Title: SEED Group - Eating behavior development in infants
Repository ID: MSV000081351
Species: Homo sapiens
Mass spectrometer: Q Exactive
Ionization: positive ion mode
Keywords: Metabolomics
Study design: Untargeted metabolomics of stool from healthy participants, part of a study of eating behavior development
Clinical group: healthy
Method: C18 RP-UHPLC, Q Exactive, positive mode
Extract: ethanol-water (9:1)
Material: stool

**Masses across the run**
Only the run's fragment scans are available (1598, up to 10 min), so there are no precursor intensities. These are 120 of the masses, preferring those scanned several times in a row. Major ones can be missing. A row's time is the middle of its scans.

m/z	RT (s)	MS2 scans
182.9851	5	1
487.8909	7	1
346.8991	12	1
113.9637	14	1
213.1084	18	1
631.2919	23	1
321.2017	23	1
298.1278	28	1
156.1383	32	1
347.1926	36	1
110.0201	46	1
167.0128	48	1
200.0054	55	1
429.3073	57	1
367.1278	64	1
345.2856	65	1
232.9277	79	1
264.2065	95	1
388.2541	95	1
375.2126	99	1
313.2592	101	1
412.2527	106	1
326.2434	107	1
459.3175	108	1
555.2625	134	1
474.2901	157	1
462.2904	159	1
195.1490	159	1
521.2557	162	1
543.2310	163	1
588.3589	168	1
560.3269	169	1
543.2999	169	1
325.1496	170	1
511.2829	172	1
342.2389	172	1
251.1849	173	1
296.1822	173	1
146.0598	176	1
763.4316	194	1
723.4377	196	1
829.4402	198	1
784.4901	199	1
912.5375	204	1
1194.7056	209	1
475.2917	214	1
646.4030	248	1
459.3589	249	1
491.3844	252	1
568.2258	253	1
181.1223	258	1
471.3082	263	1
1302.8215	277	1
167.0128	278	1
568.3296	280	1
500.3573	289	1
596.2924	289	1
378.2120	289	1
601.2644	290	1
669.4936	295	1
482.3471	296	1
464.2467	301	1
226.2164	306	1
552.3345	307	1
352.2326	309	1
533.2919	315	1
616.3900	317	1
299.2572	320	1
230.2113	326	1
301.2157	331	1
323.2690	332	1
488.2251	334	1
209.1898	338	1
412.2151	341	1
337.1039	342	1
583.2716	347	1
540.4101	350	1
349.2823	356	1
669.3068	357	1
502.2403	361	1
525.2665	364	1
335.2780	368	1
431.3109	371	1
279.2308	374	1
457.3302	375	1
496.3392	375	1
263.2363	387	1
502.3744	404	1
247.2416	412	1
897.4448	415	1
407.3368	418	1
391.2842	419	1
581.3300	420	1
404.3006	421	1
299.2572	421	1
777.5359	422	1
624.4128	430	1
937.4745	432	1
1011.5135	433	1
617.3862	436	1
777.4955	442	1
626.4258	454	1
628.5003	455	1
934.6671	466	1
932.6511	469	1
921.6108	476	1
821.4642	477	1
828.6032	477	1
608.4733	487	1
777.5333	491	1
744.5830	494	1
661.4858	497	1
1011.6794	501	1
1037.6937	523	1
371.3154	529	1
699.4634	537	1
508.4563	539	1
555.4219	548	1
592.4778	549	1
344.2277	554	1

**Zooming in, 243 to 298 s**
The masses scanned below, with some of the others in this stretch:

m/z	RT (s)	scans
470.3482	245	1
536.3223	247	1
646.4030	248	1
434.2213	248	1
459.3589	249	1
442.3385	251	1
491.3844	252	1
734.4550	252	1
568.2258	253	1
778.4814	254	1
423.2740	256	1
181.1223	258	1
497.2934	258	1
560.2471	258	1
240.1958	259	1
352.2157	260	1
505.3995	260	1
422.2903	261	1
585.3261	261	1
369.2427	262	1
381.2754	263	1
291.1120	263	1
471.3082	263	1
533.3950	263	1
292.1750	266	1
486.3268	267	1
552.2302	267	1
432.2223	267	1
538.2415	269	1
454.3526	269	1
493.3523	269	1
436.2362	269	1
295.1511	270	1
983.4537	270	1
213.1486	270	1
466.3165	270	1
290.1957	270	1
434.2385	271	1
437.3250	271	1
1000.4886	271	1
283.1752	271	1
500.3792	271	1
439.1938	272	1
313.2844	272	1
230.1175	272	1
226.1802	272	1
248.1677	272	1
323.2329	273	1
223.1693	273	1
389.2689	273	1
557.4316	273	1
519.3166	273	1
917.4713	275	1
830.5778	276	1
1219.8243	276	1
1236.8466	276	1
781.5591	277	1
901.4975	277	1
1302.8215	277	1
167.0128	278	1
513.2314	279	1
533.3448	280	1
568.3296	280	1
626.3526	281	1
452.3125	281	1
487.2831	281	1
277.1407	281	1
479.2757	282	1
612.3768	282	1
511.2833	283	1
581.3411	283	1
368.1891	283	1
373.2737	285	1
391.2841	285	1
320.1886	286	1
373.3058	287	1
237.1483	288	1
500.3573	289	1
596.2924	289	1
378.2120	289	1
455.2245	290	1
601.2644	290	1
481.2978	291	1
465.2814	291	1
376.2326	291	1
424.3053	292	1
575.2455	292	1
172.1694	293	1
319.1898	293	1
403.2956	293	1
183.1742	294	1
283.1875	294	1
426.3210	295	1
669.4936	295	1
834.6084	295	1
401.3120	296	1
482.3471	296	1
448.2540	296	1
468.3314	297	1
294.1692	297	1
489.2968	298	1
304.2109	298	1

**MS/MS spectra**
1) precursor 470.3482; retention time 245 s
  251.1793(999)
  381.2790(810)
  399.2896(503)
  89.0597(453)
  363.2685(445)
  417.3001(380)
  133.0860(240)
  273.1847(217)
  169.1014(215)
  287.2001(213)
Likely formula C26H44O6 ([M+NH4]+, ion C26H48NO6+).
Candidates for C26H44O6 [M+NH4]+, with the chance of each:
- CCC1C(O)C2C(CC(O)C3(C)C2CC(O)C3C(C)CCC(=O)O)C2(C)CCC(O)CC12 (0.09)
- CC(C=CC(C)C1CC(O)C2C1(C)CCC1C3(C)CCC(O)C(O)C3C(O)CC12O)CO (0.03)
- other (0.88)
Fragment ions:
- 169.1014 = C13H13+
- 251.1793 = C19H23+
- 381.2790 = C26H37O2+
- 399.2896 = C26H39O3+
- 417.3001 = C26H41O4+ (2 H2O + NH3 lost)

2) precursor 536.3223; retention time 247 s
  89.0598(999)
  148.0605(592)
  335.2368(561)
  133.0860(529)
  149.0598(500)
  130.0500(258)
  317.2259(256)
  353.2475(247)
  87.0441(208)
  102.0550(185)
Likely formula C29H45NO8 ([M+H]+, ion C29H46NO8+).
Fragment ions:
- 87.0441 = C4H7O2+
- 102.0550 = C4H8NO2+
- 130.0500 = C5H8NO3+
- 148.0605 = C5H10NO4+
- 149.0598 = C9H9O2+
- 353.2475 = C24H33O2+

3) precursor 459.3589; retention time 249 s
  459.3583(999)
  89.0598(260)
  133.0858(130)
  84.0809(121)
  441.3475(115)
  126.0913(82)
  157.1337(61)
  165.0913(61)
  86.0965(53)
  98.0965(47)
Ion formula probably C28H47N2O3+.
Fragment ions:
- 84.0809 = C5H10N+
- 86.0965 = C5H12N+
- 98.0965 = C6H12N+
- 126.0913 = C7H12NO+
- 157.1337 = C8H17N2O+
- 165.0913 = C10H13O2+
- 441.3475 = C28H45N2O2+ (H2O lost)
- 459.3583 = C28H47N2O3+ precursor

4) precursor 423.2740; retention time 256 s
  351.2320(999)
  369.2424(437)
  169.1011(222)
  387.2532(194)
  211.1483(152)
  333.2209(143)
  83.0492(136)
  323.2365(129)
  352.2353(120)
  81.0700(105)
Likely formula C24H38O6 ([M+H]+, ion C24H39O6+). Class: Steroids and steroid derivatives.
Candidates for C24H38O6 [M+H]+, with the chance of each:
- CC(CCC(=O)O)C1CCC2C3C(O)CC4CC(O)CCC4(C)C3C(=O)C(O)C12C (0.23)
- CC(CCC(=O)O)C1CCC2C3C(=O)C(O)C4CC(O)CCC4(C)C3CC(O)C12C (0.14)
- CC(CCC(=O)O)C1CCC2C3C(O)CC4CC(O)CCC4(C)C3(O)CC(=O)C12C (0.04)
- other (0.59)
Fragment ions:
- 81.0700 = C6H9+
- 83.0492 = C5H7O+
- 169.1011 = C13H13+
- 211.1483 = C16H19+
- 323.2365 = C23H31O+
- 333.2209 = C24H29O+
- 351.2320 = C24H31O2+
- 369.2424 = C24H33O3+ (3 H2O lost)
- 387.2532 = C24H35O4+ (2 H2O lost)

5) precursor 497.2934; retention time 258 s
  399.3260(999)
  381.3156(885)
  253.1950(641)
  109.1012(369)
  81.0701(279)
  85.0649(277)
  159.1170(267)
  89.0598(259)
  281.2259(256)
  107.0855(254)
The ion is C27H45O6S+.
Fragment ions:
- 81.0701 = C6H9+
- 85.0649 = C5H9O+
- 107.0855 = C8H11+
- 109.1012 = C8H13+
- 159.1170 = C12H15+
- 253.1950 = C19H25+
- 281.2259 = C21H29+
- 399.3260 = C27H43O2+ (H2O4S lost)

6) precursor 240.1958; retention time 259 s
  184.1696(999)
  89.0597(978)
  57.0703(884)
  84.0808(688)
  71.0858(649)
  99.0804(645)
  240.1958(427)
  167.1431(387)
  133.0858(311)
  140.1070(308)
Ion formula probably C14H26NO2+.
Fragment ions:
- 57.0703 = C4H9+
- 71.0858 = C5H11+
- 84.0808 = C5H10N+
- 99.0804 = C6H11O+
- 140.1070 = C8H14NO+
- 167.1431 = C11H19O+ (C3H7NO lost)
- 184.1696 = C11H22NO+ (C3H4O lost)
- 240.1958 = C14H26NO2+ precursor

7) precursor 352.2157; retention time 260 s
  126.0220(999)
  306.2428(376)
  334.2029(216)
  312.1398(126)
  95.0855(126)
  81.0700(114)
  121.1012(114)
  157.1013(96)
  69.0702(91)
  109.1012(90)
Ion formula probably C16H34NO5S+.
Candidates for C16H33NO5S [M+H]+, with the chance of each:
- CCCCCCCCCCCC(O)CC(=O)NCCS(=O)(=O)O (in silico) (0.12)
- other (0.88)
Fragment ions:
- 69.0702 = C5H9+
- 81.0700 = C6H9+
- 95.0855 = C7H11+
- 109.1012 = C8H13+
- 121.1012 = C9H13+
- 126.0220 = C2H8NO3S+
- 157.1013 = C12H13+
- 334.2029 = C16H32NO4S+ (H2O lost)

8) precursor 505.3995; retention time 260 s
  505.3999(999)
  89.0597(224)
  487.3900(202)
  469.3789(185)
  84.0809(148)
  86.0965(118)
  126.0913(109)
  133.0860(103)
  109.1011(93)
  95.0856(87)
Ion formula probably C30H53N2O4+.
Fragment ions:
- 84.0809 = C5H10N+
- 86.0965 = C5H12N+
- 95.0856 = C7H11+
- 109.1011 = C8H13+
- 126.0913 = C7H12NO+
- 469.3789 = C30H49N2O2+ (2 H2O lost)
- 487.3900 = C30H51N2O3+ (H2O lost)
- 505.3999 = C30H53N2O4+ precursor

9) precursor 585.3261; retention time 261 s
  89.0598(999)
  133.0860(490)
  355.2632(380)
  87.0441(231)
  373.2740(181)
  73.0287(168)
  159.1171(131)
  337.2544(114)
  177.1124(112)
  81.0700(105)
The ion is C30H49O11+. This ion alone may not settle the call.
Fragment ions:
- 73.0287 = C3H5O2+
- 81.0700 = C6H9+
- 87.0441 = C4H7O2+
- 89.0598 = C4H9O2+
- 159.1171 = C12H15+
- 177.1124 = C8H17O4+
- 355.2632 = C24H35O2+
- 373.2740 = C24H37O3+

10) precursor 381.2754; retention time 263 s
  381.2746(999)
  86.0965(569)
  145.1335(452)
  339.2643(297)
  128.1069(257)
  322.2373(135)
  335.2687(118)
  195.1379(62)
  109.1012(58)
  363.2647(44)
C21H37N2O4+ fits the precursor's mass; [M+H]+ of C21H36N2O4. Structure not assigned.
Fragment ions:
- 86.0965 = C5H12N+
- 109.1012 = C8H13+
- 128.1069 = C7H14NO+
- 145.1335 = C7H17N2O+
- 195.1379 = C12H19O2+
- 322.2373 = C19H32NO3+ (C2H5NO lost)
- 335.2687 = C20H35N2O2+ (CH2O2 lost)
- 339.2643 = C19H35N2O3+ (C2H2O lost)
- 363.2647 = C21H35N2O3+ (H2O lost)
- 381.2746 = C21H37N2O4+ precursor

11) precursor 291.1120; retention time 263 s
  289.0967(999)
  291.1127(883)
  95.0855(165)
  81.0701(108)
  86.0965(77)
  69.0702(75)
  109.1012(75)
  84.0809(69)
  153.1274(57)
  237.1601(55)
Ranked ion formulas (unconfirmed): C10H19N4O4S+, score 0.39; C18H15N2O2+, score 0.21. Low-mass fragments fit 153.1274 C10H17O+, 109.1012 C8H13+, 95.0855 C7H11+, 86.0965 C5H12N+, 84.0809 C5H10N+, 81.0701 C6H9+, 69.0702 C5H9+.

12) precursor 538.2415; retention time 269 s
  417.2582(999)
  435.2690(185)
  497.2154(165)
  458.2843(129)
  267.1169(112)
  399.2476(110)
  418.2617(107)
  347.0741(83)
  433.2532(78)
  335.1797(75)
Precursor loses SO3 to 458.2843.

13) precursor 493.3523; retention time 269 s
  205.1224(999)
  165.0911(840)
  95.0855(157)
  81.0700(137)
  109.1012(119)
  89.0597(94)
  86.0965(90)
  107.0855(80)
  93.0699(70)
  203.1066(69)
The ion is C29H49O6+. Class: Prenol lipids.
Fragment ions:
- 81.0700 = C6H9+
- 93.0699 = C7H9+
- 95.0855 = C7H11+
- 107.0855 = C8H11+
- 109.1012 = C8H13+
- 165.0911 = C10H13O2+
- 203.1066 = C13H15O2+
- 205.1224 = C13H17O2+

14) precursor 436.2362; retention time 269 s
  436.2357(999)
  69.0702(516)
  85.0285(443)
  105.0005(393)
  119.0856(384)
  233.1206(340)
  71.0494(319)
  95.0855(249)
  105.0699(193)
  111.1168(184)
Ranked ion formulas (unconfirmed): C20H38NO7S+, score 0.29. Low-mass fragments fit 119.0856 C9H11+, 111.1168 C8H15+, 105.0699 C8H9+, 95.0855 C7H11+, 85.0285 C4H5O2+, 71.0494 C4H7O+, 69.0702 C5H9+.

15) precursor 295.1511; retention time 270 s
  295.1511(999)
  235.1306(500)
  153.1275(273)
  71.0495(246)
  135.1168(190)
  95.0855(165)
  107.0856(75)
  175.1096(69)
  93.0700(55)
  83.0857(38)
Likely formula C14H24O5 ([M+Na]+, ion C14H24NaO5+). This scan alone may not settle the call.
Fragment ions:
- 71.0495 = C4H7O+
- 83.0857 = C6H11+
- 93.0700 = C7H9+
- 95.0855 = C7H11+
- 107.0856 = C8H11+
- 135.1168 = C10H15+
- 153.1275 = C10H17O+
- 175.1096 = C10H16NaO+
- 235.1306 = C12H20NaO3+ (C2H4O2 lost)
- 295.1511 = C14H24NaO5+ precursor

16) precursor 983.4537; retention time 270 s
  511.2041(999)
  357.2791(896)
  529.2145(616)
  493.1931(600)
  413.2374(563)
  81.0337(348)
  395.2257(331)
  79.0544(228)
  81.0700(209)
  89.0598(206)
Low-mass fragments fit 89.0598 C4H9O2+, 81.0700 C6H9+, 81.0337 C5H5O+, 79.0544 C6H7+. Commonly read as 89.0598 (polyethylene glycol unit), though other structures fit.

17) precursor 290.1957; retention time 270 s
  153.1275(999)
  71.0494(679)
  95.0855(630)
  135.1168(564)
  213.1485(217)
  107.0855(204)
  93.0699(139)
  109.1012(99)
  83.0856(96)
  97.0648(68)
Appears at about the same time as scan 15, and together they fit one molecule, C14H24O5, as [M+Na]+ there and [M+NH4]+ here. That would make the ion C14H28NO5+.
Fragment ions:
- 71.0494 = C4H7O+
- 83.0856 = C6H11+
- 93.0699 = C7H9+
- 95.0855 = C7H11+
- 97.0648 = C6H9O+
- 107.0855 = C8H11+
- 109.1012 = C8H13+
- 135.1168 = C10H15+
- 153.1275 = C10H17O+
- 213.1485 = C12H21O3+ (C2H7NO2 lost)

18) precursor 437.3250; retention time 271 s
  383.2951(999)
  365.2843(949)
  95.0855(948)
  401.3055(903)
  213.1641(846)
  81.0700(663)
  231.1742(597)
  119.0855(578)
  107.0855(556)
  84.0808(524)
Precursor loses 2 H2O to 401.3055, 3 H2O to 383.2951. Low-mass fragments fit 119.0855 C9H11+, 107.0855 C8H11+, 95.0855 C7H11+, 84.0808 C5H10N+, 81.0700 C6H9+. Commonly read as 84.0808 (lysine or pipecolate immonium), though other structures fit.

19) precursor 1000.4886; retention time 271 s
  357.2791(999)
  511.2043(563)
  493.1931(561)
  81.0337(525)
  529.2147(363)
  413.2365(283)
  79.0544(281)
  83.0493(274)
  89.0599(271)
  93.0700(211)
Low-mass fragments fit 93.0700 C7H9+, 89.0599 C4H9O2+, 83.0493 C5H7O+, 81.0337 C5H5O+, 79.0544 C6H7+. Commonly read as 89.0599 (polyethylene glycol unit), though other structures fit.

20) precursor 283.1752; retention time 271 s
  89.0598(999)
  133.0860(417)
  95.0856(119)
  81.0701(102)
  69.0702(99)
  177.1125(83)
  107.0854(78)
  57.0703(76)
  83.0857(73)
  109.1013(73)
[M+H]+ of C12H26O7; probably Hexaethylene glycol, OCCOCCOCCOCCOCCOCCO or a near isomer. Class: Organooxygen compounds.
Candidates for C12H26O7 [M+H]+, with the chance of each:
- Hexaethylene glycol, OCCOCCOCCOCCOCCOCCO (0.45)
- other (0.55)
Fragment ions:
- 57.0703 = C4H9+
- 69.0702 = C5H9+
- 81.0701 = C6H9+
- 83.0857 = C6H11+
- 89.0598 = C4H9O2+
- 95.0856 = C7H11+
- 107.0854 = C8H11+
- 109.1013 = C8H13+
- 177.1125 = C8H17O4+

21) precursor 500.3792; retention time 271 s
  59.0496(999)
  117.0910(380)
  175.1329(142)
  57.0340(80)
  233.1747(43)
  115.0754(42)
[M+NH4]+ of C24H50O9, probably PPG (8), CC(O)COC(C)COC(C)COC(C)COC(C)COC(C)COC(C)COC(C)CO. Class: Organooxygen compounds.
Candidates for C24H50O9 [M+NH4]+, with the chance of each:
- PPG (8), CC(O)COC(C)COC(C)COC(C)COC(C)COC(C)COC(C)COC(C)CO (0.72)
- CC(O)COC(C)COC(C)COC(C)COCC(C)OCC(C)OCC(C)OCC(C)O (0.06)
- other (0.22)
Fragment ions:
- 57.0340 = C3H5O+
- 59.0496 = C3H7O+
- 115.0754 = C6H11O2+
- 117.0910 = C6H13O2+
- 175.1329 = C9H19O3+
- 233.1747 = C12H25O4+

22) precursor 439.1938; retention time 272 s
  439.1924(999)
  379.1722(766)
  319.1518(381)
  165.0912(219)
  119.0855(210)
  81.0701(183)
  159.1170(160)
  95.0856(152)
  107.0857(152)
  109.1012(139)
Precursor loses C2H4O2 to 379.1722. Low-mass fragments fit 159.1170 C12H15+, 119.0855 C9H11+, 109.1012 C8H13+, 107.0857 C8H11+, 95.0856 C7H11+, 81.0701 C6H9+.

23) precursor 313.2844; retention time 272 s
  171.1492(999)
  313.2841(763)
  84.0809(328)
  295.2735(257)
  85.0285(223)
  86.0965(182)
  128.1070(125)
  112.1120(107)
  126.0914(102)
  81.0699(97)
Ion formula probably C18H37N2O2+.
Fragment ions:
- 81.0699 = C6H9+
- 84.0809 = C5H10N+
- 85.0285 = C4H5O2+
- 86.0965 = C5H12N+
- 112.1120 = C7H14N+
- 126.0914 = C7H12NO+
- 128.1070 = C7H14NO+
- 171.1492 = C9H19N2O+
- 295.2735 = C18H35N2O+ (H2O lost)
- 313.2841 = C18H37N2O2+ precursor

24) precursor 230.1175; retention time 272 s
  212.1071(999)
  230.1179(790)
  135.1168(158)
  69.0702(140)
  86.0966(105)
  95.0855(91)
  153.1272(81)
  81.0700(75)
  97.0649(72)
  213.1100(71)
Likely formula C14H15NO2 ([M+H]+, ion C14H16NO2+).
Fragment ions:
- 69.0702 = C5H9+
- 81.0700 = C6H9+
- 95.0855 = C7H11+
- 97.0649 = C6H9O+
- 212.1071 = C14H14NO+ (H2O lost)
- 230.1179 = C14H16NO2+ precursor

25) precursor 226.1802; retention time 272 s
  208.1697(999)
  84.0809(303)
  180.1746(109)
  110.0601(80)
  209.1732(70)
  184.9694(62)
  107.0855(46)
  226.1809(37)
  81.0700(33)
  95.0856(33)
Likely formula C13H23NO2 ([M+H]+, ion C13H24NO2+).
Fragment ions:
- 84.0809 = C5H10N+
- 107.0855 = C8H11+
- 110.0601 = C6H8NO+
- 180.1746 = C12H22N+ (CH2O2 lost)
- 208.1697 = C13H22NO+ (H2O lost)
- 226.1809 = C13H24NO2+ precursor

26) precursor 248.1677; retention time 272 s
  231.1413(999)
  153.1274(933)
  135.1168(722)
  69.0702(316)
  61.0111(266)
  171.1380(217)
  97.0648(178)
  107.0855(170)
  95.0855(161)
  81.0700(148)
The ion is C12H26NO2S+.
Fragment ions:
- 61.0111 = C2H5S+
- 69.0702 = C5H9+
- 81.0700 = C6H9+
- 95.0855 = C7H11+
- 97.0648 = C6H9O+
- 107.0855 = C8H11+
- 135.1168 = C10H15+
- 153.1274 = C10H17O+
- 171.1380 = C10H19O2+ (C2H7NS lost)
- 231.1413 = C12H23O2S+ (NH3 lost)

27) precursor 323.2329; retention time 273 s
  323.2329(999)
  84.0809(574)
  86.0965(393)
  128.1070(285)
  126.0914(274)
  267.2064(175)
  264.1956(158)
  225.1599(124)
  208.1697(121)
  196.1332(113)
Likely formula C18H30N2O3 ([M+H]+, ion C18H31N2O3+).
Fragment ions:
- 84.0809 = C5H10N+
- 86.0965 = C5H12N+
- 126.0914 = C7H12NO+
- 128.1070 = C7H14NO+
- 196.1332 = C11H18NO2+
- 208.1697 = C13H22NO+
- 225.1599 = C12H21N2O2+ (C6H10O lost)
- 264.1956 = C16H26NO2+ (C2H5NO lost)
- 267.2064 = C15H27N2O2+ (C3H4O lost)
- 323.2329 = C18H31N2O3+ precursor

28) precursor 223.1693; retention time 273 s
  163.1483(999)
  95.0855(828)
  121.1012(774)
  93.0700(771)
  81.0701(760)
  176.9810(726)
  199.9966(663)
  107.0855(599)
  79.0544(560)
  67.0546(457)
Precursor loses C2H4O2 to 163.1483. Low-mass fragments fit 163.1483 C12H19+, 121.1012 C9H13+, 107.0855 C8H11+, 95.0855 C7H11+, 93.0700 C7H9+, 81.0701 C6H9+, 79.0544 C6H7+, 67.0546 C5H7+.

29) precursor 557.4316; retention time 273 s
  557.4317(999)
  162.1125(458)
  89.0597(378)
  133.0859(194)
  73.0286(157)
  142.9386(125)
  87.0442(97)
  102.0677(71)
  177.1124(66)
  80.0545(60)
Low-mass fragments fit 162.1125 C7H16NO3+, 89.0597 C4H9O2+, 87.0442 C4H7O2+, 73.0286 C3H5O2+. Commonly read as 89.0597 (polyethylene glycol unit), though other structures fit.

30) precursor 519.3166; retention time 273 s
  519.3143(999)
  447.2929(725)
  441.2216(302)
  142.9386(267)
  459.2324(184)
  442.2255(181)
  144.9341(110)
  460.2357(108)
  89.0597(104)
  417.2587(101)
Ion formula probably C24H48NaO10+. This scan alone may not settle the call.

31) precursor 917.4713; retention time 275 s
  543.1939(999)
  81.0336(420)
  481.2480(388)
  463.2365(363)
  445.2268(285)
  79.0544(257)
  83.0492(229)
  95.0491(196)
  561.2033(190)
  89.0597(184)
Low-mass fragments fit 95.0491 C6H7O+, 89.0597 C4H9O2+, 83.0492 C5H7O+, 81.0336 C5H5O+, 79.0544 C6H7+. Commonly read as 89.0597 (polyethylene glycol unit), though other structures fit.

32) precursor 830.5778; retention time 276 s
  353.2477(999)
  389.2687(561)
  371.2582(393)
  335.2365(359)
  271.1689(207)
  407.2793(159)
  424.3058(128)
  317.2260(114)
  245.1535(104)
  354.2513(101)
Tentatively CC(CCC(=O)O)C1CCC2C3C(=O)C(O)C4CC(O)CCC4(C)C3CCC12C or a related isomer (C24H38O5, [2M+NH4]+). This ion alone may not settle the call.
Fragment ions:
- 245.1535 = C16H21O2+
- 271.1689 = C18H23O2+
- 317.2260 = C24H29+
- 335.2365 = C24H31O+
- 353.2477 = C24H33O2+
- 371.2582 = C24H35O3+
- 389.2687 = C24H37O4+
- 407.2793 = C24H39O5+
- 424.3058 = C24H42NO5+

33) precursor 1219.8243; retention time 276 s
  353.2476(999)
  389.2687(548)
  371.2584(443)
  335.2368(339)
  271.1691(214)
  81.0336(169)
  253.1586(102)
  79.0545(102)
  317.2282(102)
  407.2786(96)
Low-mass fragments fit 81.0336 C5H5O+, 79.0545 C6H7+.

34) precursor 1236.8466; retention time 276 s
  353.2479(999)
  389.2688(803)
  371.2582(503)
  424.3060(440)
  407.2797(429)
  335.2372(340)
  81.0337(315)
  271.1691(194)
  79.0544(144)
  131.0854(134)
Low-mass fragments fit 131.0854 C10H11+, 81.0337 C5H5O+, 79.0544 C6H7+.

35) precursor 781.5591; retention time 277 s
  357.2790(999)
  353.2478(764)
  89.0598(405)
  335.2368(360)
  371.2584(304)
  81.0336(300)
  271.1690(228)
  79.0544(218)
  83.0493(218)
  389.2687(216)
[M+H]+ of C48H76O8; probably CC(CCC(=O)O)C1CCC2C3C(O)CC4CC(OC(=O)CCC(C)C5CCC6C7C(O)CC8CC(O)CCC8(C)C7CC(=O)C56C)CCC4(C)C3CCC12C or a near isomer.
Candidates for C48H76O8 [M+H]+, with the chance of each:
- CC(CCC(=O)O)C1CCC2C3C(O)CC4CC(OC(=O)CCC(C)C5CCC6C7C(O)CC8CC(O)CCC8(C)C7CC(=O)C56C)CCC4(C)C3CCC12C (0.25)
- other (0.75)
Fragment ions:
- 79.0544 = C6H7+
- 81.0336 = C5H5O+
- 83.0493 = C5H7O+
- 271.1690 = C18H23O2+
- 335.2368 = C24H31O+
- 353.2478 = C24H33O2+
- 357.2790 = C24H37O2+
- 371.2584 = C24H35O3+
- 389.2687 = C24H37O4+

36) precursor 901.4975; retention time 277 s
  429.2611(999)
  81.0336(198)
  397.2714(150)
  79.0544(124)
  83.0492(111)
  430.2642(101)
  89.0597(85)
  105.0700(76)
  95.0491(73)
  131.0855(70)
Low-mass fragments fit 131.0855 C10H11+, 105.0700 C8H9+, 95.0491 C6H7O+, 89.0597 C4H9O2+, 83.0492 C5H7O+, 81.0336 C5H5O+, 79.0544 C6H7+.

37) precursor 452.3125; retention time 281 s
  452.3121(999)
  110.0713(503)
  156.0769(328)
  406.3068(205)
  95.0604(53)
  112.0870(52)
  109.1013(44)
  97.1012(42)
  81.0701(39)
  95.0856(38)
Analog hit: His-CA | CC(CCC(=O)NC(Cc1c[nH]cn1)C(=O)O)C1CCC2C3C(O)CC4CC(O)CCC4(C)C3CC(O)C12C | [M+H-H2O]+ | delta -76.0313 | -C6H4. That gives C24H42N3O5+. Treat the relationship as a lead only.
Fragment ions:
- 81.0701 = C6H9+
- 95.0604 = C5H7N2+
- 95.0856 = C7H11+
- 109.1013 = C8H13+
- 110.0713 = C5H8N3+
- 112.0870 = C5H10N3+
- 156.0769 = C6H10N3O2+
- 452.3121 = C24H42N3O5+ precursor

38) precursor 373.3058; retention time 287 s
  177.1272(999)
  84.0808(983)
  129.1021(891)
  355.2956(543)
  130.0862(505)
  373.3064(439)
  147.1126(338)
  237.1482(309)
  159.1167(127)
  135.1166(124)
Likely formula C20H40N2O4 ([M+H]+, ion C20H41N2O4+).
Candidates for C20H40N2O4 [M+H]+, with the chance of each:
- 3-hydroxytetradecanoyl lysine, CCCCCCCCCCCC(O)CC(=O)NC(CCCCN)C(=O)O (in silico) (0.12)
- other (0.88)
Fragment ions:
- 84.0808 = C5H10N+
- 129.1021 = C6H13N2O+
- 130.0862 = C6H12NO2+
- 135.1166 = C10H15+
- 147.1126 = C6H15N2O2+
- 159.1167 = C12H15+
- 177.1272 = C12H17O+
- 355.2956 = C20H39N2O3+ (H2O lost)
- 373.3064 = C20H41N2O4+ precursor

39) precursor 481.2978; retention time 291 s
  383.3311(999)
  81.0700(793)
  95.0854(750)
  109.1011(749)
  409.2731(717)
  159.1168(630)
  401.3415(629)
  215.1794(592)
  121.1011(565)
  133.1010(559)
Precursor ion composition C27H45O5S+; no structure assigned.
Fragment ions:
- 81.0700 = C6H9+
- 95.0854 = C7H11+
- 109.1011 = C8H13+
- 121.1011 = C9H13+
- 159.1168 = C12H15+
- 215.1794 = C16H23+
- 383.3311 = C27H43O+ (H2O4S lost)
- 401.3415 = C27H45O2+ (SO3 lost)
- 409.2731 = C27H37O3+

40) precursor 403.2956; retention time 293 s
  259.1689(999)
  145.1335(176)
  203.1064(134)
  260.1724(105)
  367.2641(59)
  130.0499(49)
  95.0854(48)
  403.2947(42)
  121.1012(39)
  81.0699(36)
Ranked ion formulas (unconfirmed): C24H39N2O3+, score 0.41. Low-mass fragments fit 145.1335 C7H17N2O+.

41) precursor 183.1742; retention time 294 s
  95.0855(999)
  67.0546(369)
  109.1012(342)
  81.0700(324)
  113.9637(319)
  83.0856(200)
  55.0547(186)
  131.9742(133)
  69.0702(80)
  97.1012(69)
The ion is C12H23O+.
Candidates for C12H22O [M+H]+, with the chance of each:
- dodec-6-en-2-one, CCCCCC=CCCCC(C)=O (0.05)
- other (0.95)
Fragment ions:
- 55.0547 = C4H7+
- 67.0546 = C5H7+
- 69.0702 = C5H9+
- 81.0700 = C6H9+
- 83.0856 = C6H11+
- 95.0855 = C7H11+ (C5H12O lost)
- 97.1012 = C7H13+ (C5H10O lost)
- 109.1012 = C8H13+ (C4H10O lost)

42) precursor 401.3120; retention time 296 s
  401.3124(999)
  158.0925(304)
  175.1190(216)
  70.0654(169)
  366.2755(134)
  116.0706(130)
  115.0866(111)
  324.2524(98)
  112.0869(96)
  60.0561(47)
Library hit: 3-hydroxytetradecanoyl arginine; C20H40N4O4; [M+H]+; NC(=N)NCCCC(NC(=O)CC(O)CCCCCCCCCCC)C(=O)O. Chain isomers are possible.
Fragment ions:
- 70.0654 = C4H8N+
- 112.0869 = C5H10N3+
- 115.0866 = C5H11N2O+
- 116.0706 = C5H10NO2+
- 158.0925 = C6H12N3O2+
- 175.1190 = C6H15N4O2+
- 324.2524 = C19H34NO3+ (CH7N3O lost)
- 366.2755 = C20H36N3O3+ (H2O + NH3 lost)
- 401.3124 = C20H41N4O4+ precursor

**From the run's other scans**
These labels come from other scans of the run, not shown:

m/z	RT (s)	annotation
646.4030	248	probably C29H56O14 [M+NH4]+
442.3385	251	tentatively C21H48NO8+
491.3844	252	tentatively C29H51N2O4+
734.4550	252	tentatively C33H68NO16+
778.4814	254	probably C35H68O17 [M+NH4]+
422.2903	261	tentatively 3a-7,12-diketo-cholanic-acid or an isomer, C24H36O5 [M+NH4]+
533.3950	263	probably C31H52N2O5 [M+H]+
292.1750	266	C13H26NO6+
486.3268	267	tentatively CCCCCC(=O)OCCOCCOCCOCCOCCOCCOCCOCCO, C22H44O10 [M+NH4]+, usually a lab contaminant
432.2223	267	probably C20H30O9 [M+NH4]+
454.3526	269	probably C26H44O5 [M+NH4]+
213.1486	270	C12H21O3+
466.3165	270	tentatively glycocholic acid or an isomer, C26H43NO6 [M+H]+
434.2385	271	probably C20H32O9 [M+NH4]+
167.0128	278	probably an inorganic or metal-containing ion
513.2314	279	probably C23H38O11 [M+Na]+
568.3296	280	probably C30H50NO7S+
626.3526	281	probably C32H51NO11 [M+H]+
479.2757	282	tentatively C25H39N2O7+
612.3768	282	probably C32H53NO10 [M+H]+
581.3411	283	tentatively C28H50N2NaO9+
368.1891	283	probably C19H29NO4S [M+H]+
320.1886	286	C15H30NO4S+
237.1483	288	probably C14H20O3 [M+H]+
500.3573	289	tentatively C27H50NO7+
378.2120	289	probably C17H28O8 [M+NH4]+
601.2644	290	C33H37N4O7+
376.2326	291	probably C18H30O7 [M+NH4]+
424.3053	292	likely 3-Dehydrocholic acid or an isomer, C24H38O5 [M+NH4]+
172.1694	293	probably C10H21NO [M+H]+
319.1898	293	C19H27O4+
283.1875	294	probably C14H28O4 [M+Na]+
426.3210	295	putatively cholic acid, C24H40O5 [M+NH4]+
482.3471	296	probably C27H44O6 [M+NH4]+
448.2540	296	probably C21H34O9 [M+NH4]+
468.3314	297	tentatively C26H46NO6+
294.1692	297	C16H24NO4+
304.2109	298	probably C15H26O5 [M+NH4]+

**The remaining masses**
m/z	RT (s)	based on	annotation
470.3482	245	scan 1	probably C26H44O6 [M+NH4]+
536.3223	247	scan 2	probably C29H45NO8 [M+H]+
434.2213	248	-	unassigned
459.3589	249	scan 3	tentatively C28H47N2O3+
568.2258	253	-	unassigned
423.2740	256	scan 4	probably C24H38O6 [M+H]+
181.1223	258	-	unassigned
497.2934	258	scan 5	C27H45O6S+
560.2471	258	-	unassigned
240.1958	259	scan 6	tentatively C14H26NO2+
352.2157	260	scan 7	tentatively C16H34NO5S+
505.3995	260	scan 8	tentatively C30H53N2O4+
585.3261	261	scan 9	probably C30H49O11+
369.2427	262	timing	probably [M+H-2H2O]+ of the molecule that gives 422.2903 (tentatively 3a-7,12-diketo-cholanic-acid or an isomer)
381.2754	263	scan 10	probably C21H36N2O4 [M+H]+
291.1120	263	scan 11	unassigned
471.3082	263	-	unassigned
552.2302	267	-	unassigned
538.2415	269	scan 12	unassigned
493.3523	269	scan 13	C29H49O6+
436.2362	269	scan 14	unassigned
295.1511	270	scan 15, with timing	probably [M+Na]+ of the molecule that gives 290.1957 (C14H24O5)
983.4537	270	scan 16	unassigned
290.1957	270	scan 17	probably C14H24O5 [M+NH4]+
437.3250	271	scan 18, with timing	probably [M+H]+ of the molecule that gives 454.3526 (C26H44O5)
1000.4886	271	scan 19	unassigned
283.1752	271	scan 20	likely Hexaethylene glycol or an isomer, C12H26O7 [M+H]+, usually a lab contaminant
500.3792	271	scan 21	likely PPG (8), C24H50O9 [M+NH4]+, usually a lab contaminant
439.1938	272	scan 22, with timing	probably [M+Na]+ of the molecule that gives 434.2385 (C20H32O9)
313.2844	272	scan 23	tentatively C18H37N2O2+
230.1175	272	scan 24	probably C14H15NO2 [M+H]+
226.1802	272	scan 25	probably C13H23NO2 [M+H]+
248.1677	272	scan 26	C12H26NO2S+
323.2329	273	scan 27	probably C18H30N2O3 [M+H]+
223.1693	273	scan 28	unassigned
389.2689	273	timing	probably [M+H-H2O]+ of the molecule that gives 830.5778 (C24H38O5)
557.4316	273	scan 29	unassigned
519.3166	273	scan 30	tentatively C24H48NaO10+
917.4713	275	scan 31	unassigned
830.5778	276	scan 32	tentatively CC(CCC(=O)O)C1CCC2C3C(=O)C(O)C4CC(O)CCC4(C)C3CCC12C or an isomer, C24H38O5 [2M+NH4]+
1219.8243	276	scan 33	unassigned
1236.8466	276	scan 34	unassigned
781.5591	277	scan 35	likely CC(CCC(=O)O)C1CCC2C3C(O)CC4CC(OC(=O)CCC(C)C5CCC6C7C(O)CC8CC(O)CCC8(C)C7CC(=O)C56C)CCC4(C)C3CCC12C or an isomer, C48H76O8 [M+H]+
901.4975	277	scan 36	unassigned
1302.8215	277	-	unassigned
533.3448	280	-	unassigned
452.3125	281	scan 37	C24H42N3O5+
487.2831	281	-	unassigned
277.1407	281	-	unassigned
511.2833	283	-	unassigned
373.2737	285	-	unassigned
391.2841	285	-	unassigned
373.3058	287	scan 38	probably C20H40N2O4 [M+H]+
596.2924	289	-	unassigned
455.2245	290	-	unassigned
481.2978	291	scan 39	C27H45O5S+
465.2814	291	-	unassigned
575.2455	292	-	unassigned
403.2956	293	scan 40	unassigned
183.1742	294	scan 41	C12H23O+
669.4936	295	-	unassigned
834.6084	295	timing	probably [2M+NH4]+ of the molecule that gives 426.3210 (putatively cholic acid)
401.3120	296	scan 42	putatively 3-hydroxytetradecanoyl arginine or an isomer, C20H40N4O4 [M+H]+
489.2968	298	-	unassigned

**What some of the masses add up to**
- At 261 s, 2 masses probably come from one molecule, tentatively 3a-7,12-diketo-cholanic-acid or an isomer (C24H36O5): 422.2903 [M+NH4]+ and 369.2427 [M+H-2H2O]+.
- At 269 s, 2 masses probably come from one molecule, C26H44O5: 454.3526 [M+NH4]+ and 437.3250 [M+H]+.
- At 270 s, 2 masses probably come from one molecule, C14H24O5: 290.1957 [M+NH4]+ and 295.1511 [M+Na]+.
- At 271 s, 2 masses probably come from one molecule, C20H32O9: 434.2385 [M+NH4]+ and 439.1938 [M+Na]+.
- At 276 s, 2 masses probably come from one molecule, tentatively CC(CCC(=O)O)C1CCC2C3C(=O)C(O)C4CC(O)CCC4(C)C3CCC12C or an isomer (C24H38O5): 830.5778 [2M+NH4]+ and 389.2689 [M+H-H2O]+.
- At 295 s, 2 masses probably come from one molecule, putatively cholic acid (C24H40O5): 426.3210 [M+NH4]+ and 834.6084 [2M+NH4]+.